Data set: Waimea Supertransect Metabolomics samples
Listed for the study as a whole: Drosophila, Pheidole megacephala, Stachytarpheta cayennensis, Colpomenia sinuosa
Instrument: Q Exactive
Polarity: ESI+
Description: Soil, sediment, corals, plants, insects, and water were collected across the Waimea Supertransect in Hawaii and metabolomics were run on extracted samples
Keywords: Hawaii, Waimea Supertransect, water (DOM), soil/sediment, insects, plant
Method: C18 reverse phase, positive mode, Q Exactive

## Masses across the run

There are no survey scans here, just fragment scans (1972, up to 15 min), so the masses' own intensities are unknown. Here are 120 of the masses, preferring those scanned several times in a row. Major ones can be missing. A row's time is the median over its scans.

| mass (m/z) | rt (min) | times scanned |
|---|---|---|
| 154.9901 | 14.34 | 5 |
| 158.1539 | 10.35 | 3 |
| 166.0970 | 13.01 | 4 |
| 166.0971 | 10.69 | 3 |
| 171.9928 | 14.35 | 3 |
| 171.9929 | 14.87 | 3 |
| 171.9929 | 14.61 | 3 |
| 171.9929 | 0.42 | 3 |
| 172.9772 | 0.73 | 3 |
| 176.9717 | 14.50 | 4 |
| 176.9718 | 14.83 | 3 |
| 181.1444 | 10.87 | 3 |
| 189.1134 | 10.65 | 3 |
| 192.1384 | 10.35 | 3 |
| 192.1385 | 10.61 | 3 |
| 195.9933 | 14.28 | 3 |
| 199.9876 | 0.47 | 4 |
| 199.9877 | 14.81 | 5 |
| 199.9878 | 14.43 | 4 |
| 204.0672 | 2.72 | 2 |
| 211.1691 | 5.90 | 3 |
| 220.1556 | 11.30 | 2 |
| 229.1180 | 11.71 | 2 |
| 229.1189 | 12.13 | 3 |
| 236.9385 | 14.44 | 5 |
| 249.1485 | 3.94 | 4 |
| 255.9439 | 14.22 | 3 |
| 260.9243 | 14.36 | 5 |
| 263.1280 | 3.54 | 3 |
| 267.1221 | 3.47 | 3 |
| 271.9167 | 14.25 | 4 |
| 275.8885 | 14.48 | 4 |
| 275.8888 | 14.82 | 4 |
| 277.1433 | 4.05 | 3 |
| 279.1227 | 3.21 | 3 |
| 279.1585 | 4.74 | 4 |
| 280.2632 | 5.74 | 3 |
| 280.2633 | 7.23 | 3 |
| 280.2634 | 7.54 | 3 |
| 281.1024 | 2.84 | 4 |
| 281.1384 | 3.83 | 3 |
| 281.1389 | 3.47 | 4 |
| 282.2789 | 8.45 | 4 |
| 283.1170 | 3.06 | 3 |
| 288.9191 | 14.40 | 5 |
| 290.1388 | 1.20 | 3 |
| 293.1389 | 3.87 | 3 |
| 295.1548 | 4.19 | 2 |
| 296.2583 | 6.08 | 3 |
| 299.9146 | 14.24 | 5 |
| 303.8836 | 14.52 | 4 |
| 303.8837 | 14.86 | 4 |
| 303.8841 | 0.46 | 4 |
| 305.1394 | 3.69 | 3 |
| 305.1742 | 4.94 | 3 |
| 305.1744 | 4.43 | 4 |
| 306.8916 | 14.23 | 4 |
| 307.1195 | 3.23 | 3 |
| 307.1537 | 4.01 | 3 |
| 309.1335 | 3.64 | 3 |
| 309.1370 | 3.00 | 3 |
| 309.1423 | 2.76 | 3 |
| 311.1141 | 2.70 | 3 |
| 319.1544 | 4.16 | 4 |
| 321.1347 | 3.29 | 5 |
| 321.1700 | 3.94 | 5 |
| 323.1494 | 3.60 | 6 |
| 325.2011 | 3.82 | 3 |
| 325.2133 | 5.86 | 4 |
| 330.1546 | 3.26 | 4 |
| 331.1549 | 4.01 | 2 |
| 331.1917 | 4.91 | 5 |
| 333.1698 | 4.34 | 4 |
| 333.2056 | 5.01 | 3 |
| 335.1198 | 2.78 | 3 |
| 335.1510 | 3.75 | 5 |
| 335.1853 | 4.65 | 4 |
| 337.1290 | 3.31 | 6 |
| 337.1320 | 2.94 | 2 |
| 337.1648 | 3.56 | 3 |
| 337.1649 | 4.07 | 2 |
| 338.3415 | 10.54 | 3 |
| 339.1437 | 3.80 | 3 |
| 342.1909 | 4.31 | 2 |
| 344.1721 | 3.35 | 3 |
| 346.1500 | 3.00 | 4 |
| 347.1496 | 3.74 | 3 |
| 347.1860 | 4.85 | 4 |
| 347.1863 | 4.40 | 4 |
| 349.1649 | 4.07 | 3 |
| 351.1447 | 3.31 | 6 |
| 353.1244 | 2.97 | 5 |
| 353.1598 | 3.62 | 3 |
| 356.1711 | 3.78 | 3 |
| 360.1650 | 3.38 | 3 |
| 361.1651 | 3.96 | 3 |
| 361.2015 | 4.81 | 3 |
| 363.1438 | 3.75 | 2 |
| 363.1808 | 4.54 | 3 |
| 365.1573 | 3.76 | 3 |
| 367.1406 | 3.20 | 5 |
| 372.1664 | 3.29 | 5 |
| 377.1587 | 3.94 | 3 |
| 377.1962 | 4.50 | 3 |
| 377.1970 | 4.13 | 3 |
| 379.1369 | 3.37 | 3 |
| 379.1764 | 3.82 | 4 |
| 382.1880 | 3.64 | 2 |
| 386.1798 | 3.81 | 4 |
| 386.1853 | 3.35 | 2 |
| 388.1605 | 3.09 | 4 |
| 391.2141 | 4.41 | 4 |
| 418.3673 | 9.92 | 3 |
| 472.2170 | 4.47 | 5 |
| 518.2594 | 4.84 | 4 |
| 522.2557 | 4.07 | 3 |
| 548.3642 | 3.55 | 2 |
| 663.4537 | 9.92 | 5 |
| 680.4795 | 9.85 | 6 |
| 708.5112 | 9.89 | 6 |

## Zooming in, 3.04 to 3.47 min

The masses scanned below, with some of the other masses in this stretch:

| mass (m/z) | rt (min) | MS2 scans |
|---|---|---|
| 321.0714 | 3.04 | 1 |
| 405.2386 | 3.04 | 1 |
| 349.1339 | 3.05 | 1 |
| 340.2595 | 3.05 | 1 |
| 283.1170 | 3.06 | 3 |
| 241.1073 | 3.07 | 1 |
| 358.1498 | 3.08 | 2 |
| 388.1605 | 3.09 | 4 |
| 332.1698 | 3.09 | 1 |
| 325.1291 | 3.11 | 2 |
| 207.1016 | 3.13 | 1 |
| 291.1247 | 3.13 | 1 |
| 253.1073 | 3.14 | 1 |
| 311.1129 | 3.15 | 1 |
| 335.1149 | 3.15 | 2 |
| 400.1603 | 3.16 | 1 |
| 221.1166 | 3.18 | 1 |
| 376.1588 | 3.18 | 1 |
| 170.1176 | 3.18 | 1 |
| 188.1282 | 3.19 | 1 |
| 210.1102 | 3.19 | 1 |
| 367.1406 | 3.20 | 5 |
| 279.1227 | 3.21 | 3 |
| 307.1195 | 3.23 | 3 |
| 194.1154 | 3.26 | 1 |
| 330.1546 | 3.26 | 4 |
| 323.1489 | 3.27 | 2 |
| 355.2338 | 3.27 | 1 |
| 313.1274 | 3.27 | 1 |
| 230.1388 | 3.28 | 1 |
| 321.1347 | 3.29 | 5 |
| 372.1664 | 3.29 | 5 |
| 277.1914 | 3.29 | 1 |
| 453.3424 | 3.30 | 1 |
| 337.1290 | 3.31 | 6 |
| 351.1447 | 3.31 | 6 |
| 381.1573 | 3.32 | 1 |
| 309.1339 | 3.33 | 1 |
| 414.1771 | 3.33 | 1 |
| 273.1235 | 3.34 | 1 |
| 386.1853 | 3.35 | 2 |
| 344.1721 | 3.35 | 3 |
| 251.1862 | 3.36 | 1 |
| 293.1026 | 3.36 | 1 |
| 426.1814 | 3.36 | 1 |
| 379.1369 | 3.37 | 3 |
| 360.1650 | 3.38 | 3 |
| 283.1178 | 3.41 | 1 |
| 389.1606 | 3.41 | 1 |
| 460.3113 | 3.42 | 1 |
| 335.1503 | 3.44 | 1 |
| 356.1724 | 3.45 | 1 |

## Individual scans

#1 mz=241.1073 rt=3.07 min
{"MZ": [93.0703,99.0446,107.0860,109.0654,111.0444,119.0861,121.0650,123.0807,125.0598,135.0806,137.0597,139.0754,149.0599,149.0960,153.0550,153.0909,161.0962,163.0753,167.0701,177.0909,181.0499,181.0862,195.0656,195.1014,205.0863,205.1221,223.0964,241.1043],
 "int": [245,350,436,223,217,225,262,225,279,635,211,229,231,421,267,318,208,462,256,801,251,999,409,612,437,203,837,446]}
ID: Ion C12H17O5+, likely [M+H]+ of C12H16O5; structure open. (p = 0.80).
Annotated peaks:
m/z 223.0964 C12H15O4+ (loss of H2O)
m/z 205.0863 C12H13O3+ (loss of 2 H2O)
m/z 195.1014 C11H15O3+ (loss of CH2O2)
m/z 195.0656 C10H11O4+ (loss of C2H6O)
m/z 181.0862 C10H13O3+ (loss of C2H4O2)
m/z 181.0499 C9H9O4+ (loss of C3H8O)
m/z 177.0909 C11H13O2+ (loss of CH2O2 + H2O)
m/z 167.0701 C9H11O3+ (loss of C3H6O2)
m/z 163.0753 C10H11O2+ (loss of C2H6O3)
m/z 161.0962 C11H13O+ (loss of CH4O4)
m/z 153.0909 C9H13O2+ (loss of C3H4O3)
m/z 153.0550 C8H9O3+ (loss of C4H8O2)
m/z 149.0960 C10H13O+ (loss of C2H4O4)
m/z 149.0599 C9H9O2+ (loss of C3H8O3)
m/z 139.0754 C8H11O2+ (loss of C4H6O3)
m/z 137.0597 C8H9O2+ (loss of C4H8O3)
m/z 135.0806 C9H11O+ (loss of C3H6O4)
m/z 125.0598 C7H9O2+ (loss of C5H8O3)
m/z 123.0807 C8H11O+ (loss of C4H6O4)
m/z 121.0650 C8H9O+ (loss of C4H8O4)
m/z 119.0861 C9H11+ (loss of C3H6O5)
m/z 111.0444 C6H7O2+ (loss of C6H10O3)
m/z 109.0654 C7H9O+ (loss of C5H8O4)
m/z 107.0860 C8H11+ (loss of C4H6O5)
m/z 99.0446 C5H7O2+ (loss of C7H10O3)
m/z 93.0703 C7H9+ (loss of C5H8O5)

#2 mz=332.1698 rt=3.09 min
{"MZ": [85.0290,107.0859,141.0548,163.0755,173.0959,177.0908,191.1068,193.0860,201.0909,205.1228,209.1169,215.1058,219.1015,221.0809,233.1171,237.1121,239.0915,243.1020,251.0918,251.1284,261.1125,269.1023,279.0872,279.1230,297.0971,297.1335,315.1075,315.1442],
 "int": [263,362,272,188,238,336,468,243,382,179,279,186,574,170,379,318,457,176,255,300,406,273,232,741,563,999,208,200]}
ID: Ion C15H26NO7+, likely [M+NH4]+ of C15H22O7; structure open. (p = 0.99).
Annotated peaks:
m/z 315.1442 C15H23O7+ (loss of NH3)
m/z 297.1335 C15H21O6+ (loss of H2O + NH3)
m/z 279.1230 C15H19O5+ (loss of 2 H2O + NH3)
m/z 269.1023 C13H17O6+
m/z 261.1125 C15H17O4+
m/z 251.1284 C14H19O4+
m/z 251.0918 C13H15O5+
m/z 243.1020 C15H15O3+
m/z 239.0915 C12H15O5+
m/z 237.1121 C13H17O4+
m/z 233.1171 C14H17O3+
m/z 221.0809 C12H13O4+
m/z 219.1015 C13H15O3+
m/z 209.1169 C12H17O3+ (loss of C3H9NO4)
m/z 205.1228 C13H17O2+
m/z 201.0909 C13H13O2+
m/z 191.1068 C12H15O2+
m/z 177.0908 C11H13O2+
m/z 173.0959 C12H13O+
m/z 163.0755 C10H11O2+
m/z 141.0548 C7H9O3+ (loss of C8H17NO4)
m/z 107.0859 C8H11+
m/z 85.0290 C4H5O2+

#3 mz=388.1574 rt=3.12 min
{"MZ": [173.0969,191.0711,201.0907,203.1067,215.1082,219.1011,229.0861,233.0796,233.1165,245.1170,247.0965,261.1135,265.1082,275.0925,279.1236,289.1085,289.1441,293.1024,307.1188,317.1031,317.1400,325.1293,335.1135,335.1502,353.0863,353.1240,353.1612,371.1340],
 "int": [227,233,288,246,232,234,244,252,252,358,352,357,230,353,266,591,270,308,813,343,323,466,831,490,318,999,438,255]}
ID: Ion C17H26NO9+, likely [M+NH4]+ of C17H22O9; structure open. (p = 0.97). Likely class: Prenol lipids.
Annotated peaks:
m/z 371.1340 C17H23O9+ (loss of NH3)
m/z 353.1240 C17H21O8+ (loss of H2O + NH3)
m/z 335.1135 C17H19O7+ (loss of 2 H2O + NH3)
m/z 325.1293 C16H21O7+ (loss of CH5NO2)
m/z 317.1031 C17H17O6+
m/z 307.1188 C16H19O6+
m/z 293.1024 C15H17O6+
m/z 289.1085 C16H17O5+
m/z 279.1236 C15H19O5+ (loss of C2H7NO4)
m/z 275.0925 C15H15O5+
m/z 265.1082 C14H17O5+ (loss of C3H9NO4)
m/z 261.1135 C15H17O4+
m/z 247.0965 C14H15O4+
m/z 245.1170 C15H17O3+
m/z 229.0861 C14H13O3+
m/z 219.1011 C13H15O3+ (loss of C4H11NO6)
m/z 215.1082 C14H15O2+
m/z 203.1067 C13H15O2+ (loss of C4H11NO7)
m/z 201.0907 C13H13O2+
m/z 191.0711 C11H11O3+ (loss of C6H15NO6)
m/z 173.0969 C12H13O+

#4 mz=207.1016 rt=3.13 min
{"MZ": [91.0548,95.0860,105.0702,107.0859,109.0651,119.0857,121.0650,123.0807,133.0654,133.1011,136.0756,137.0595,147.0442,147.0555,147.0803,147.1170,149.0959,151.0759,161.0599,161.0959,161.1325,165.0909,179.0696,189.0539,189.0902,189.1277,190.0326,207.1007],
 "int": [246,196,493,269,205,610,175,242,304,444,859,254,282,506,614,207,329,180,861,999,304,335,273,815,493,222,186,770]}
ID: Mass differences fit CH2O2 to 161.0959, C2H6O to 161.0599, C2H4O2 to 147.0803, C2H2O3 to 133.1011. Small ions: 147.1170 C11H15+, 133.1011 C10H13+, 119.0857 C9H11+, 107.0859 C8H11+, 105.0702 C8H9+, 95.0860 C7H11+, 91.0548 C7H7+. Commonly read as 91.0548 (benzyl or tropylium), though other structures fit.

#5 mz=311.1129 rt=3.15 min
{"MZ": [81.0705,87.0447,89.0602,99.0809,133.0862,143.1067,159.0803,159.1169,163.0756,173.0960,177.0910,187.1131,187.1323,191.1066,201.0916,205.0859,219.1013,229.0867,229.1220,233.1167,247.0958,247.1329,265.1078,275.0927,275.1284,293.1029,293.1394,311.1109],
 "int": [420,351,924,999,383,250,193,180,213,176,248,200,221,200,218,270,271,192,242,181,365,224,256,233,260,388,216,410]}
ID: Ion C15H19O7+, likely [M+H]+ of C15H18O7; structure open. (p = 0.92).
Annotated peaks:
m/z 311.1109 C15H19O7+ (precursor)
m/z 293.1029 C15H17O6+ (loss of H2O)
m/z 275.0927 C15H15O5+ (loss of 2 H2O)
m/z 265.1078 C14H17O5+ (loss of CH2O2)
m/z 229.0867 C14H13O3+
m/z 219.1013 C13H15O3+ (loss of C2H4O4)
m/z 205.0859 C12H13O3+ (loss of C3H6O4)
m/z 201.0916 C13H13O2+ (loss of C2H6O5)
m/z 191.1066 C12H15O2+ (loss of C3H4O5)
m/z 187.1131 C13H15O+ (loss of C2H4O6)
m/z 177.0910 C11H13O2+ (loss of C4H6O5)
m/z 173.0960 C12H13O+ (loss of C3H6O6)
m/z 163.0756 C10H11O2+ (loss of C5H8O5)
m/z 159.1169 C12H15+ (loss of C3H4O7)
m/z 159.0803 C11H11O+ (loss of C4H8O6)
m/z 143.1067 C8H15O2+ (loss of C7H4O5)
m/z 133.0862 C6H13O3+ (loss of C9H6O4)
m/z 99.0809 C6H11O+
m/z 89.0602 C4H9O2+
m/z 87.0447 C4H7O2+
m/z 81.0705 C6H9+

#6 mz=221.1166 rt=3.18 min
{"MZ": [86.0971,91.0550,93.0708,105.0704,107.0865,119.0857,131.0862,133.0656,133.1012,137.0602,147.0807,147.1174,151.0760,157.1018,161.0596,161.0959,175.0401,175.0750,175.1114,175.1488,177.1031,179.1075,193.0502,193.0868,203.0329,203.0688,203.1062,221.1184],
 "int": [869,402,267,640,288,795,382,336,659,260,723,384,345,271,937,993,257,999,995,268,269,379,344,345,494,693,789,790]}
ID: Mass differences fit H2O to 203.1062, CH2O2 to 175.1114, C2H6O to 175.0750, C2H4O2 to 161.0959. Small ions: 157.1018 C12H13+, 147.1174 C11H15+, 133.1012 C10H13+, 131.0862 C10H11+, 119.0857 C9H11+, 107.0865 C8H11+, 105.0704 C8H9+, 93.0708 C7H9+, 91.0550 C7H7+, 86.0971 C5H12N+. Commonly read as 91.0550 (benzyl or tropylium), 86.0971 (leucine or isoleucine immonium), though other structures fit.

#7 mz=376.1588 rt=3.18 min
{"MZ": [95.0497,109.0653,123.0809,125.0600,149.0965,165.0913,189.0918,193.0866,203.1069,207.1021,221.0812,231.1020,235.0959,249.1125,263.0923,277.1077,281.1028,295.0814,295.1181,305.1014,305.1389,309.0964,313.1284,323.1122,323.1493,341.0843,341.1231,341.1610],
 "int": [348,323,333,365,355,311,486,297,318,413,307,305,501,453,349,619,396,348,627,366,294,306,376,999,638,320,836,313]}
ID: Ion C16H26NO9+, likely [M+NH4]+ of C16H22O9; structure open. (p = 0.94).
Annotated peaks:
m/z 341.1231 C16H21O8+ (loss of H2O + NH3)
m/z 323.1122 C16H19O7+ (loss of 2 H2O + NH3)
m/z 313.1284 C15H21O7+ (loss of CH5NO2)
m/z 309.0964 C15H17O7+
m/z 305.1014 C16H17O6+
m/z 295.1181 C15H19O6+
m/z 295.0814 C14H15O7+
m/z 281.1028 C14H17O6+
m/z 277.1077 C15H17O5+
m/z 263.0923 C14H15O5+
m/z 249.1125 C14H17O4+
m/z 231.1020 C14H15O3+
m/z 207.1021 C12H15O3+ (loss of C4H11NO6)
m/z 203.1069 C13H15O2+
m/z 193.0866 C11H13O3+ (loss of C5H13NO6)
m/z 189.0918 C12H13O2+
m/z 165.0913 C10H13O2+
m/z 149.0965 C10H13O+
m/z 125.0600 C7H9O2+
m/z 123.0809 C8H11O+
m/z 109.0653 C7H9O+
m/z 95.0497 C6H7O+

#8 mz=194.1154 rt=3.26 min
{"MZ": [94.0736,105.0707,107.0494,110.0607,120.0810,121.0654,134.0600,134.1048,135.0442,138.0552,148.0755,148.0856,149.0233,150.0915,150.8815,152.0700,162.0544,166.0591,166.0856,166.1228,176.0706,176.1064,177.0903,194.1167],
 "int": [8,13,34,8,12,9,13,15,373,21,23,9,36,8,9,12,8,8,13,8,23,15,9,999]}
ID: The ion is C9H17NNaO2+. This ion alone may not settle the call.

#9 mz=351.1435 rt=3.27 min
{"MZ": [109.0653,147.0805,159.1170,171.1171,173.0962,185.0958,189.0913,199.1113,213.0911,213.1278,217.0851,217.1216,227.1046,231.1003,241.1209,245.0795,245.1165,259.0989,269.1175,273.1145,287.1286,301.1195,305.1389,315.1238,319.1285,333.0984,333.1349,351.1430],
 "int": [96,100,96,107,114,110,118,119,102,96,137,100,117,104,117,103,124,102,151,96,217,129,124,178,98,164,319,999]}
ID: Ion formula probably C18H23O7+. (p = 0.89).
Annotated peaks:
m/z 351.1430 C18H23O7+ (precursor)
m/z 333.1349 C18H21O6+ (loss of H2O)
m/z 315.1238 C18H19O5+ (loss of 2 H2O)
m/z 305.1389 C17H21O5+ (loss of CH2O2)
m/z 287.1286 C17H19O4+ (loss of CH2O2 + H2O)
m/z 273.1145 C16H17O4+ (loss of C2H6O3)
m/z 269.1175 C17H17O3+
m/z 213.1278 C15H17O+ (loss of C3H6O6)
m/z 213.0911 C14H13O2+ (loss of C4H10O5)
m/z 199.1113 C14H15O+ (loss of C4H8O6)
m/z 189.0913 C12H13O2+ (loss of C6H10O5)
m/z 185.0958 C13H13O+ (loss of C5H10O6)
m/z 173.0962 C12H13O+ (loss of C6H10O6)
m/z 171.1171 C13H15+ (loss of C5H8O7)
m/z 159.1170 C12H15+ (loss of C6H8O7)
m/z 147.0805 C10H11O+
m/z 109.0653 C7H9O+

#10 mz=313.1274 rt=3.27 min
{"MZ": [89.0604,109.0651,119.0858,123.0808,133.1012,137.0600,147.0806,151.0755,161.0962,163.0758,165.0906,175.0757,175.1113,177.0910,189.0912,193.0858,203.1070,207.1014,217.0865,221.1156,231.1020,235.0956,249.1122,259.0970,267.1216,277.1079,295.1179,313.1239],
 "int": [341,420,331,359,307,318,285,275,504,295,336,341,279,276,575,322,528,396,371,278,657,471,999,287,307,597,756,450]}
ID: The ion is C15H21O7+. (p = 0.98).
Annotated peaks:
m/z 295.1179 C15H19O6+ (loss of H2O)
m/z 277.1079 C15H17O5+ (loss of 2 H2O)
m/z 259.0970 C15H15O4+ (loss of 3 H2O)
m/z 249.1122 C14H17O4+ (loss of CH2O2 + H2O)
m/z 231.1020 C14H15O3+
m/z 217.0865 C13H13O3+
m/z 207.1014 C12H15O3+ (loss of C3H6O4)
m/z 203.1070 C13H15O2+ (loss of C2H6O5)
m/z 193.0858 C11H13O3+ (loss of C4H8O4)
m/z 189.0912 C12H13O2+ (loss of C3H8O5)
m/z 177.0910 C11H13O2+ (loss of C4H8O5)
m/z 175.1113 C12H15O+ (loss of C3H6O6)
m/z 175.0757 C11H11O2+ (loss of C4H10O5)
m/z 165.0906 C10H13O2+ (loss of C5H8O5)
m/z 163.0758 C10H11O2+ (loss of C5H10O5)
m/z 161.0962 C11H13O+ (loss of C4H8O6)
m/z 151.0755 C9H11O2+ (loss of C6H10O5)
m/z 147.0806 C10H11O+ (loss of C5H10O6)
m/z 137.0600 C8H9O2+ (loss of C7H12O5)
m/z 133.1012 C10H13+ (loss of C5H8O7)
m/z 123.0808 C8H11O+ (loss of C7H10O6)
m/z 119.0858 C9H11+ (loss of C6H10O7)
m/z 109.0651 C7H9O+
m/z 89.0604 C4H9O2+

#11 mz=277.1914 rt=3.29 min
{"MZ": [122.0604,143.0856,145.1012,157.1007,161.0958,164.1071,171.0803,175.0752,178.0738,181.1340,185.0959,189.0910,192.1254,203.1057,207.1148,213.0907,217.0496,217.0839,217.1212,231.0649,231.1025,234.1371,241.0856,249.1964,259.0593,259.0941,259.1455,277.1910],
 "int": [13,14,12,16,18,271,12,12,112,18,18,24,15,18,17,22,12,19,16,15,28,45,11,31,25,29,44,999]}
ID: Mass differences fit CO to 249.1964. Small ions: 143.0856 C11H11+. Tentative formulas, best first: C16H25N2O2+ 0.46.

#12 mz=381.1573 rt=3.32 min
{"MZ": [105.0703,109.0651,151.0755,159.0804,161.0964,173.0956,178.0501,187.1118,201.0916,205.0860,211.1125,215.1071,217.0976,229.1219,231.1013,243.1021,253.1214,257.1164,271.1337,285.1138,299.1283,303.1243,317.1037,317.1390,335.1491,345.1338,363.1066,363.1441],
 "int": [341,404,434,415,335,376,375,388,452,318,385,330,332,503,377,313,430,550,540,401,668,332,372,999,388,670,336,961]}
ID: Reads as calcium adduct ion (CaC13H31N3O5S+). (p = 0.74)

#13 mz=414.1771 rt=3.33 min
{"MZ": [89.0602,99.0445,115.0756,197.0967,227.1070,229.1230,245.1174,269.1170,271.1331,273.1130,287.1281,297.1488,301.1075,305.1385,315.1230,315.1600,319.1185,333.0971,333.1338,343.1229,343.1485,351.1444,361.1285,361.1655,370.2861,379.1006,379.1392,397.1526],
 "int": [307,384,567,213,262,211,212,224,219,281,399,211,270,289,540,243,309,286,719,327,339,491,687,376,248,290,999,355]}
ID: Ion C19H28NO9+, likely [M+NH4]+ of C19H24O9; structure open. This scan alone may not settle the call. (p = 0.92).
Annotated peaks:
m/z 397.1526 C19H25O9+ (loss of NH3)
m/z 379.1392 C19H23O8+ (loss of H2O + NH3)
m/z 361.1285 C19H21O7+ (loss of 2 H2O + NH3)
m/z 351.1444 C18H23O7+ (loss of CH5NO2)
m/z 333.1338 C18H21O6+
m/z 333.0971 C17H17O7+
m/z 319.1185 C17H19O6+
m/z 315.1230 C18H19O5+
m/z 305.1385 C17H21O5+ (loss of C2H7NO4)
m/z 301.1075 C17H17O5+
m/z 287.1281 C17H19O4+
m/z 273.1130 C16H17O4+
m/z 271.1331 C17H19O3+
m/z 269.1170 C17H17O3+
m/z 245.1174 C15H17O3+ (loss of C4H11NO6)
m/z 229.1230 C15H17O2+ (loss of C4H11NO7)
m/z 227.1070 C15H15O2+
m/z 197.0967 C14H13O+
m/z 115.0756 C6H11O2+
m/z 99.0445 C5H7O2+
m/z 89.0602 C4H9O2+

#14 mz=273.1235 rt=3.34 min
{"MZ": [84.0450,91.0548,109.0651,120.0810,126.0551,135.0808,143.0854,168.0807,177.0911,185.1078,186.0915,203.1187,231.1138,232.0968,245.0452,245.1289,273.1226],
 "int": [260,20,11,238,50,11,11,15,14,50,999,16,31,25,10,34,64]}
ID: Ion C15H17N2O3+; neutral C15H16N2O3, RDBE 9; structure open.
Annotated peaks:
m/z 273.1226 C15H17N2O3+ (precursor)
m/z 186.0915 C12H12NO+ (loss of C3H5NO2)
m/z 185.1078 C12H13N2+ (loss of C3H4O3)
m/z 126.0551 C6H8NO2+ (loss of C9H9NO)
m/z 120.0810 C8H10N+ (loss of C7H7NO3)
m/z 84.0450 C4H6NO+ (loss of C11H11NO2)

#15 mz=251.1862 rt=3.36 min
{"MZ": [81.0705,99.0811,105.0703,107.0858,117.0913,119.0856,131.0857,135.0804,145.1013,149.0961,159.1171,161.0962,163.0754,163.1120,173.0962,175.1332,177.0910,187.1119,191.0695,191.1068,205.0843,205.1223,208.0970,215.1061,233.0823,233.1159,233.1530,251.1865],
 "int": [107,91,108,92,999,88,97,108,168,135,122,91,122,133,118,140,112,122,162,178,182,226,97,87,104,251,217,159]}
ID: Ion C12H27O5+, likely [M+H]+ of C12H26O5; structure open.

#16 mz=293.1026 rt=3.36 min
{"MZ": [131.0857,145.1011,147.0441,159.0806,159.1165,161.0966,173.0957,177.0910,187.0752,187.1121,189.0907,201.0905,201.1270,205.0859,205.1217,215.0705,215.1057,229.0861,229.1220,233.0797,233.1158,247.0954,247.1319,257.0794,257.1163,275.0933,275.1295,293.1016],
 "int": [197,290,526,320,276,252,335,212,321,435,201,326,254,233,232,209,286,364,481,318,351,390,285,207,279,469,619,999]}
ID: Reads as calcium adduct ion (CaC12H22O4Na+). (p = 0.56)

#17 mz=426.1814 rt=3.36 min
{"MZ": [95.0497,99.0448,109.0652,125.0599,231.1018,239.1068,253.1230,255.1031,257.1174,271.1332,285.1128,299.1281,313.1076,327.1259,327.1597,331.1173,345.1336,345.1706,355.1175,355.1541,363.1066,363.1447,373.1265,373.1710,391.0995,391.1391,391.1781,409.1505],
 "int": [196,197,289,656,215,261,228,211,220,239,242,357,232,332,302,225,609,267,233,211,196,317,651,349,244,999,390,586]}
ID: Small ions: 109.0652 C7H9O+, 99.0448 C5H7O2+, 95.0497 C6H7O+.

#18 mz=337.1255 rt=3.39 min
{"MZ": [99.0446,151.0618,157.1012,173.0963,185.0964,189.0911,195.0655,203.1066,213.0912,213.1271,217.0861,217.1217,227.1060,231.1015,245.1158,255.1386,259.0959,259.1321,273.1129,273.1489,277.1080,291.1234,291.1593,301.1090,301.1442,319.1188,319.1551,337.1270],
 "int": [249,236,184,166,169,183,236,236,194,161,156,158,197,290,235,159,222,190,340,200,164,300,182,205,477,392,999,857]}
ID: Small ions: 157.1012 C12H13+, 99.0446 C5H7O2+.

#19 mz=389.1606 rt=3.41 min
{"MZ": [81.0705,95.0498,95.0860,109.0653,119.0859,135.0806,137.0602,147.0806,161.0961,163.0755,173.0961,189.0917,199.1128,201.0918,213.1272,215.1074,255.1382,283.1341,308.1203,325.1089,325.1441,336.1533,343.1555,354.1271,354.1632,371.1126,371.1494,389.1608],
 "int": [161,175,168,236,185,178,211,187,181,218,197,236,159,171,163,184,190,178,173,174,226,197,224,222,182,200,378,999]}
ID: Ion formula probably C21H25O7+. (p = 0.68).
Annotated peaks:
m/z 389.1608 C21H25O7+ (precursor)
m/z 371.1494 C21H23O6+ (loss of H2O)
m/z 343.1555 C20H23O5+ (loss of CH2O2)
m/z 325.1441 C20H21O4+ (loss of CH2O2 + H2O)
m/z 325.1089 C19H17O5+
m/z 283.1341 C18H19O3+ (loss of C3H6O4)
m/z 255.1382 C17H19O2+ (loss of C4H6O5)
m/z 215.1074 C14H15O2+ (loss of C7H10O5)
m/z 213.1272 C15H17O+ (loss of C6H8O6)
m/z 201.0918 C13H13O2+ (loss of C8H12O5)
m/z 199.1128 C14H15O+ (loss of C7H10O6)
m/z 189.0917 C12H13O2+
m/z 173.0961 C12H13O+
m/z 163.0755 C10H11O2+
m/z 161.0961 C11H13O+
m/z 147.0806 C10H11O+
m/z 137.0602 C8H9O2+
m/z 135.0806 C9H11O+
m/z 119.0859 C9H11+
m/z 109.0653 C7H9O+
m/z 95.0860 C7H11+
m/z 95.0498 C6H7O+
m/z 81.0705 C6H9+

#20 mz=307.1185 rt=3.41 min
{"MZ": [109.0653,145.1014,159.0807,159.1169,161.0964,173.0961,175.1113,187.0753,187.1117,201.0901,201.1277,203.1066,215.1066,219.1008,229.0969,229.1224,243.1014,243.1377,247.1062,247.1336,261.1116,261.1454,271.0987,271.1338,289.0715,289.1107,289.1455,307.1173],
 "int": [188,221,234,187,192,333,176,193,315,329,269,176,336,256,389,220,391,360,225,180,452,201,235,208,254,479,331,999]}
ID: Ion formula probably C16H19O6+. (p = 0.62).
Annotated peaks:
m/z 307.1173 C16H19O6+ (precursor)
m/z 271.0987 C16H15O4+ (loss of 2 H2O)
m/z 261.1116 C15H17O4+ (loss of CH2O2)
m/z 243.1014 C15H15O3+ (loss of CH2O2 + H2O)
m/z 229.1224 C15H17O2+ (loss of CH2O4)
m/z 215.1066 C14H15O2+ (loss of C2H4O4)
m/z 203.1066 C13H15O2+ (loss of C3H4O4)
m/z 201.1277 C14H17O+ (loss of C2H2O5)
m/z 187.1117 C13H15O+ (loss of C3H4O5)
m/z 187.0753 C12H11O2+ (loss of C4H8O4)
m/z 175.1113 C12H15O+ (loss of C4H4O5)
m/z 173.0961 C12H13O+ (loss of C4H6O5)
m/z 161.0964 C11H13O+ (loss of C5H6O5)
m/z 159.1169 C12H15+ (loss of C4H4O6)
m/z 159.0807 C11H11O+ (loss of C5H8O5)
m/z 145.1014 C11H13+ (loss of C5H6O6)
m/z 109.0653 C7H9O+ (loss of C9H10O5)

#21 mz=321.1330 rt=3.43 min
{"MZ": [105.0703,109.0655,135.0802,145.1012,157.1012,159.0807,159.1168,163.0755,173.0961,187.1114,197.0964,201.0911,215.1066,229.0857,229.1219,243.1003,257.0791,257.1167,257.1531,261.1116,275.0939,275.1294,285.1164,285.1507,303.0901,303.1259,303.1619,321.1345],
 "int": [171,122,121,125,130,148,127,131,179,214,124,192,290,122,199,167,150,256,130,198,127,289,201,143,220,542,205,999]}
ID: Ion C17H21O6+, likely [M+H]+ of C17H20O6; structure open. (p = 0.80).
Annotated peaks:
m/z 321.1345 C17H21O6+ (precursor)
m/z 275.1294 C16H19O4+ (loss of CH2O2)
m/z 261.1116 C15H17O4+ (loss of C2H4O2)
m/z 257.1167 C16H17O3+ (loss of CH2O2 + H2O)
m/z 229.1219 C15H17O2+ (loss of C2H4O4)
m/z 229.0857 C14H13O3+ (loss of C3H8O3)
m/z 215.1066 C14H15O2+ (loss of C3H6O4)
m/z 201.0911 C13H13O2+ (loss of C4H8O4)
m/z 197.0964 C14H13O+ (loss of C3H8O5)
m/z 187.1114 C13H15O+ (loss of C4H6O5)
m/z 173.0961 C12H13O+ (loss of C5H8O5)
m/z 163.0755 C10H11O2+ (loss of C7H10O4)
m/z 159.1168 C12H15+ (loss of C5H6O6)
m/z 159.0807 C11H11O+ (loss of C6H10O5)
m/z 157.1012 C12H13+ (loss of C5H8O6)
m/z 145.1012 C11H13+ (loss of C6H8O6)
m/z 135.0802 C9H11O+ (loss of C8H10O5)
m/z 109.0655 C7H9O+
m/z 105.0703 C8H9+

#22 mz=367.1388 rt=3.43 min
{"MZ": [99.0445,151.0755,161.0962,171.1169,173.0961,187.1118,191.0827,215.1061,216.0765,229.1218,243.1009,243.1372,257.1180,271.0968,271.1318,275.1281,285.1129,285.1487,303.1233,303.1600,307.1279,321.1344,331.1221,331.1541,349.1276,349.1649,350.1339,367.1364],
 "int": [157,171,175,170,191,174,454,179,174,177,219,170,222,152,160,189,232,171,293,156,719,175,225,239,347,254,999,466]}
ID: Ion C18H23O8+, likely [M+H]+ of C18H22O8; structure open. This scan alone may not settle the call. (p = 0.76).
Annotated peaks:
m/z 367.1364 C18H23O8+ (precursor)
m/z 349.1276 C18H21O7+ (loss of H2O)
m/z 321.1344 C17H21O6+ (loss of CH2O2)
m/z 303.1233 C17H19O5+ (loss of CH2O2 + H2O)
m/z 285.1129 C17H17O4+
m/z 275.1281 C16H19O4+ (loss of C2H4O4)
m/z 271.0968 C16H15O4+
m/z 257.1180 C16H17O3+ (loss of C2H6O5)
m/z 229.1218 C15H17O2+ (loss of C3H6O6)
m/z 187.1118 C13H15O+ (loss of C5H8O7)
m/z 173.0961 C12H13O+ (loss of C6H10O7)
m/z 171.1169 C13H15+ (loss of C5H8O8)
m/z 161.0962 C11H13O+
m/z 151.0755 C9H11O2+
m/z 99.0445 C5H7O2+

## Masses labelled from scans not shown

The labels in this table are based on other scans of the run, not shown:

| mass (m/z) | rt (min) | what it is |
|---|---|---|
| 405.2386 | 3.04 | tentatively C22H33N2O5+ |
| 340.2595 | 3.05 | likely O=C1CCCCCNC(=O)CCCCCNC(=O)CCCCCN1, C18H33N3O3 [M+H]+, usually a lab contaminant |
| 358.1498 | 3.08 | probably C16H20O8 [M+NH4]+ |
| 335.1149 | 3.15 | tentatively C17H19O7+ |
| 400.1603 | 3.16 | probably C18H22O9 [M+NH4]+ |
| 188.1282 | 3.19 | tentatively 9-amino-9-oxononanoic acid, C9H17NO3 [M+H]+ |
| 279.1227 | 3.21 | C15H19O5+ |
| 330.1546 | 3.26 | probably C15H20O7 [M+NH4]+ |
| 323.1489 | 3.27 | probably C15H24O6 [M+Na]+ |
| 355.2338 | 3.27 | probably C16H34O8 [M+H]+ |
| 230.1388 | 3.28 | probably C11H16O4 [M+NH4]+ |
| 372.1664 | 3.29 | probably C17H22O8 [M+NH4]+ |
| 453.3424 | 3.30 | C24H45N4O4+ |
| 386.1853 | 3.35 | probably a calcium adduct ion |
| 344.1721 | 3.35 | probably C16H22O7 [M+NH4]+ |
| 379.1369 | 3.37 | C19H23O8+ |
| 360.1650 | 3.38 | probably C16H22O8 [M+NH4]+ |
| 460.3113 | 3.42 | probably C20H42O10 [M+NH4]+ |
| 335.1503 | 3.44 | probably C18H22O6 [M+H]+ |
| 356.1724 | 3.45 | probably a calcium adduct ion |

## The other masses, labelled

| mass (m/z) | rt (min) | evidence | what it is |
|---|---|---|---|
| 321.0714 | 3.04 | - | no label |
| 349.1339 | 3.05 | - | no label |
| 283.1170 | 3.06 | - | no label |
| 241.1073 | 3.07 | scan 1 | probably C12H16O5 [M+H]+ |
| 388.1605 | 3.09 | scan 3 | probably C17H22O9 [M+NH4]+ |
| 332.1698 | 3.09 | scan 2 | probably C15H22O7 [M+NH4]+ |
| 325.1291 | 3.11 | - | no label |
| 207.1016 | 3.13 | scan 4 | no label |
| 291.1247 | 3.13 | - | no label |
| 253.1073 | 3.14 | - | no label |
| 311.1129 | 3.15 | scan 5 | probably C15H18O7 [M+H]+ |
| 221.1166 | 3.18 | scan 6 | no label |
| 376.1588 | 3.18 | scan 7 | probably C16H22O9 [M+NH4]+ |
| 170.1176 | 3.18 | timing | probably [M+H-H2O]+ of the molecule that gives 188.1282 (tentatively 9-amino-9-oxononanoic acid) |
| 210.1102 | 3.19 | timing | probably [M+Na]+ of the molecule that gives 188.1282 (tentatively 9-amino-9-oxononanoic acid) |
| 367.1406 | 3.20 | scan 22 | probably C18H22O8 [M+H]+ |
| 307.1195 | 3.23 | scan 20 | tentatively C16H19O6+ |
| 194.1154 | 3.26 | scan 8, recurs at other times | probably C9H17NNaO2+ (perhaps background, or a peak's tail) |
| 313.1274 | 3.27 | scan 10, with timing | probably [M+H]+ of the molecule that gives 330.1546 (C15H20O7) |
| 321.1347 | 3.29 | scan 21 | probably C17H20O6 [M+H]+ |
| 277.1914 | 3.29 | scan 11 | no label |
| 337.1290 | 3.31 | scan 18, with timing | probably [M+H-H2O]+ of the molecule that gives 372.1664 (C17H22O8) |
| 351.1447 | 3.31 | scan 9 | tentatively C18H23O7+ |
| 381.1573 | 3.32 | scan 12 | probably a calcium adduct ion |
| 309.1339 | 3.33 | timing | probably [M+H-H2O]+ of the molecule that gives 344.1721 (C16H22O7) |
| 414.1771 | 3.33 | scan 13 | probably C19H24O9 [M+NH4]+ |
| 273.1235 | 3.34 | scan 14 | C15H17N2O3+ |
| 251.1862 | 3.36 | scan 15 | probably C12H26O5 [M+H]+ |
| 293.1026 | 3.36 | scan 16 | probably a calcium adduct ion |
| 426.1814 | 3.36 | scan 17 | no label |
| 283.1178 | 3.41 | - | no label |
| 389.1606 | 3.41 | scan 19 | tentatively C21H25O7+ |

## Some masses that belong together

- At 3.19 min, 3 masses probably come from one molecule, tentatively 9-amino-9-oxononanoic acid (C9H17NO3): 188.1282 [M+H]+, 210.1102 [M+Na]+ and 170.1176 [M+H-H2O]+.
- At 3.26 min, 2 masses probably come from one molecule, C15H20O7: 330.1546 [M+NH4]+ and 313.1274 [M+H]+.
- At 3.29 min, 2 masses probably come from one molecule, C17H22O8: 372.1664 [M+NH4]+ and 337.1290 [M+H-H2O]+.
- At 3.35 min, 2 masses probably come from one molecule, C16H22O7: 344.1721 [M+NH4]+ and 309.1339 [M+H-H2O]+.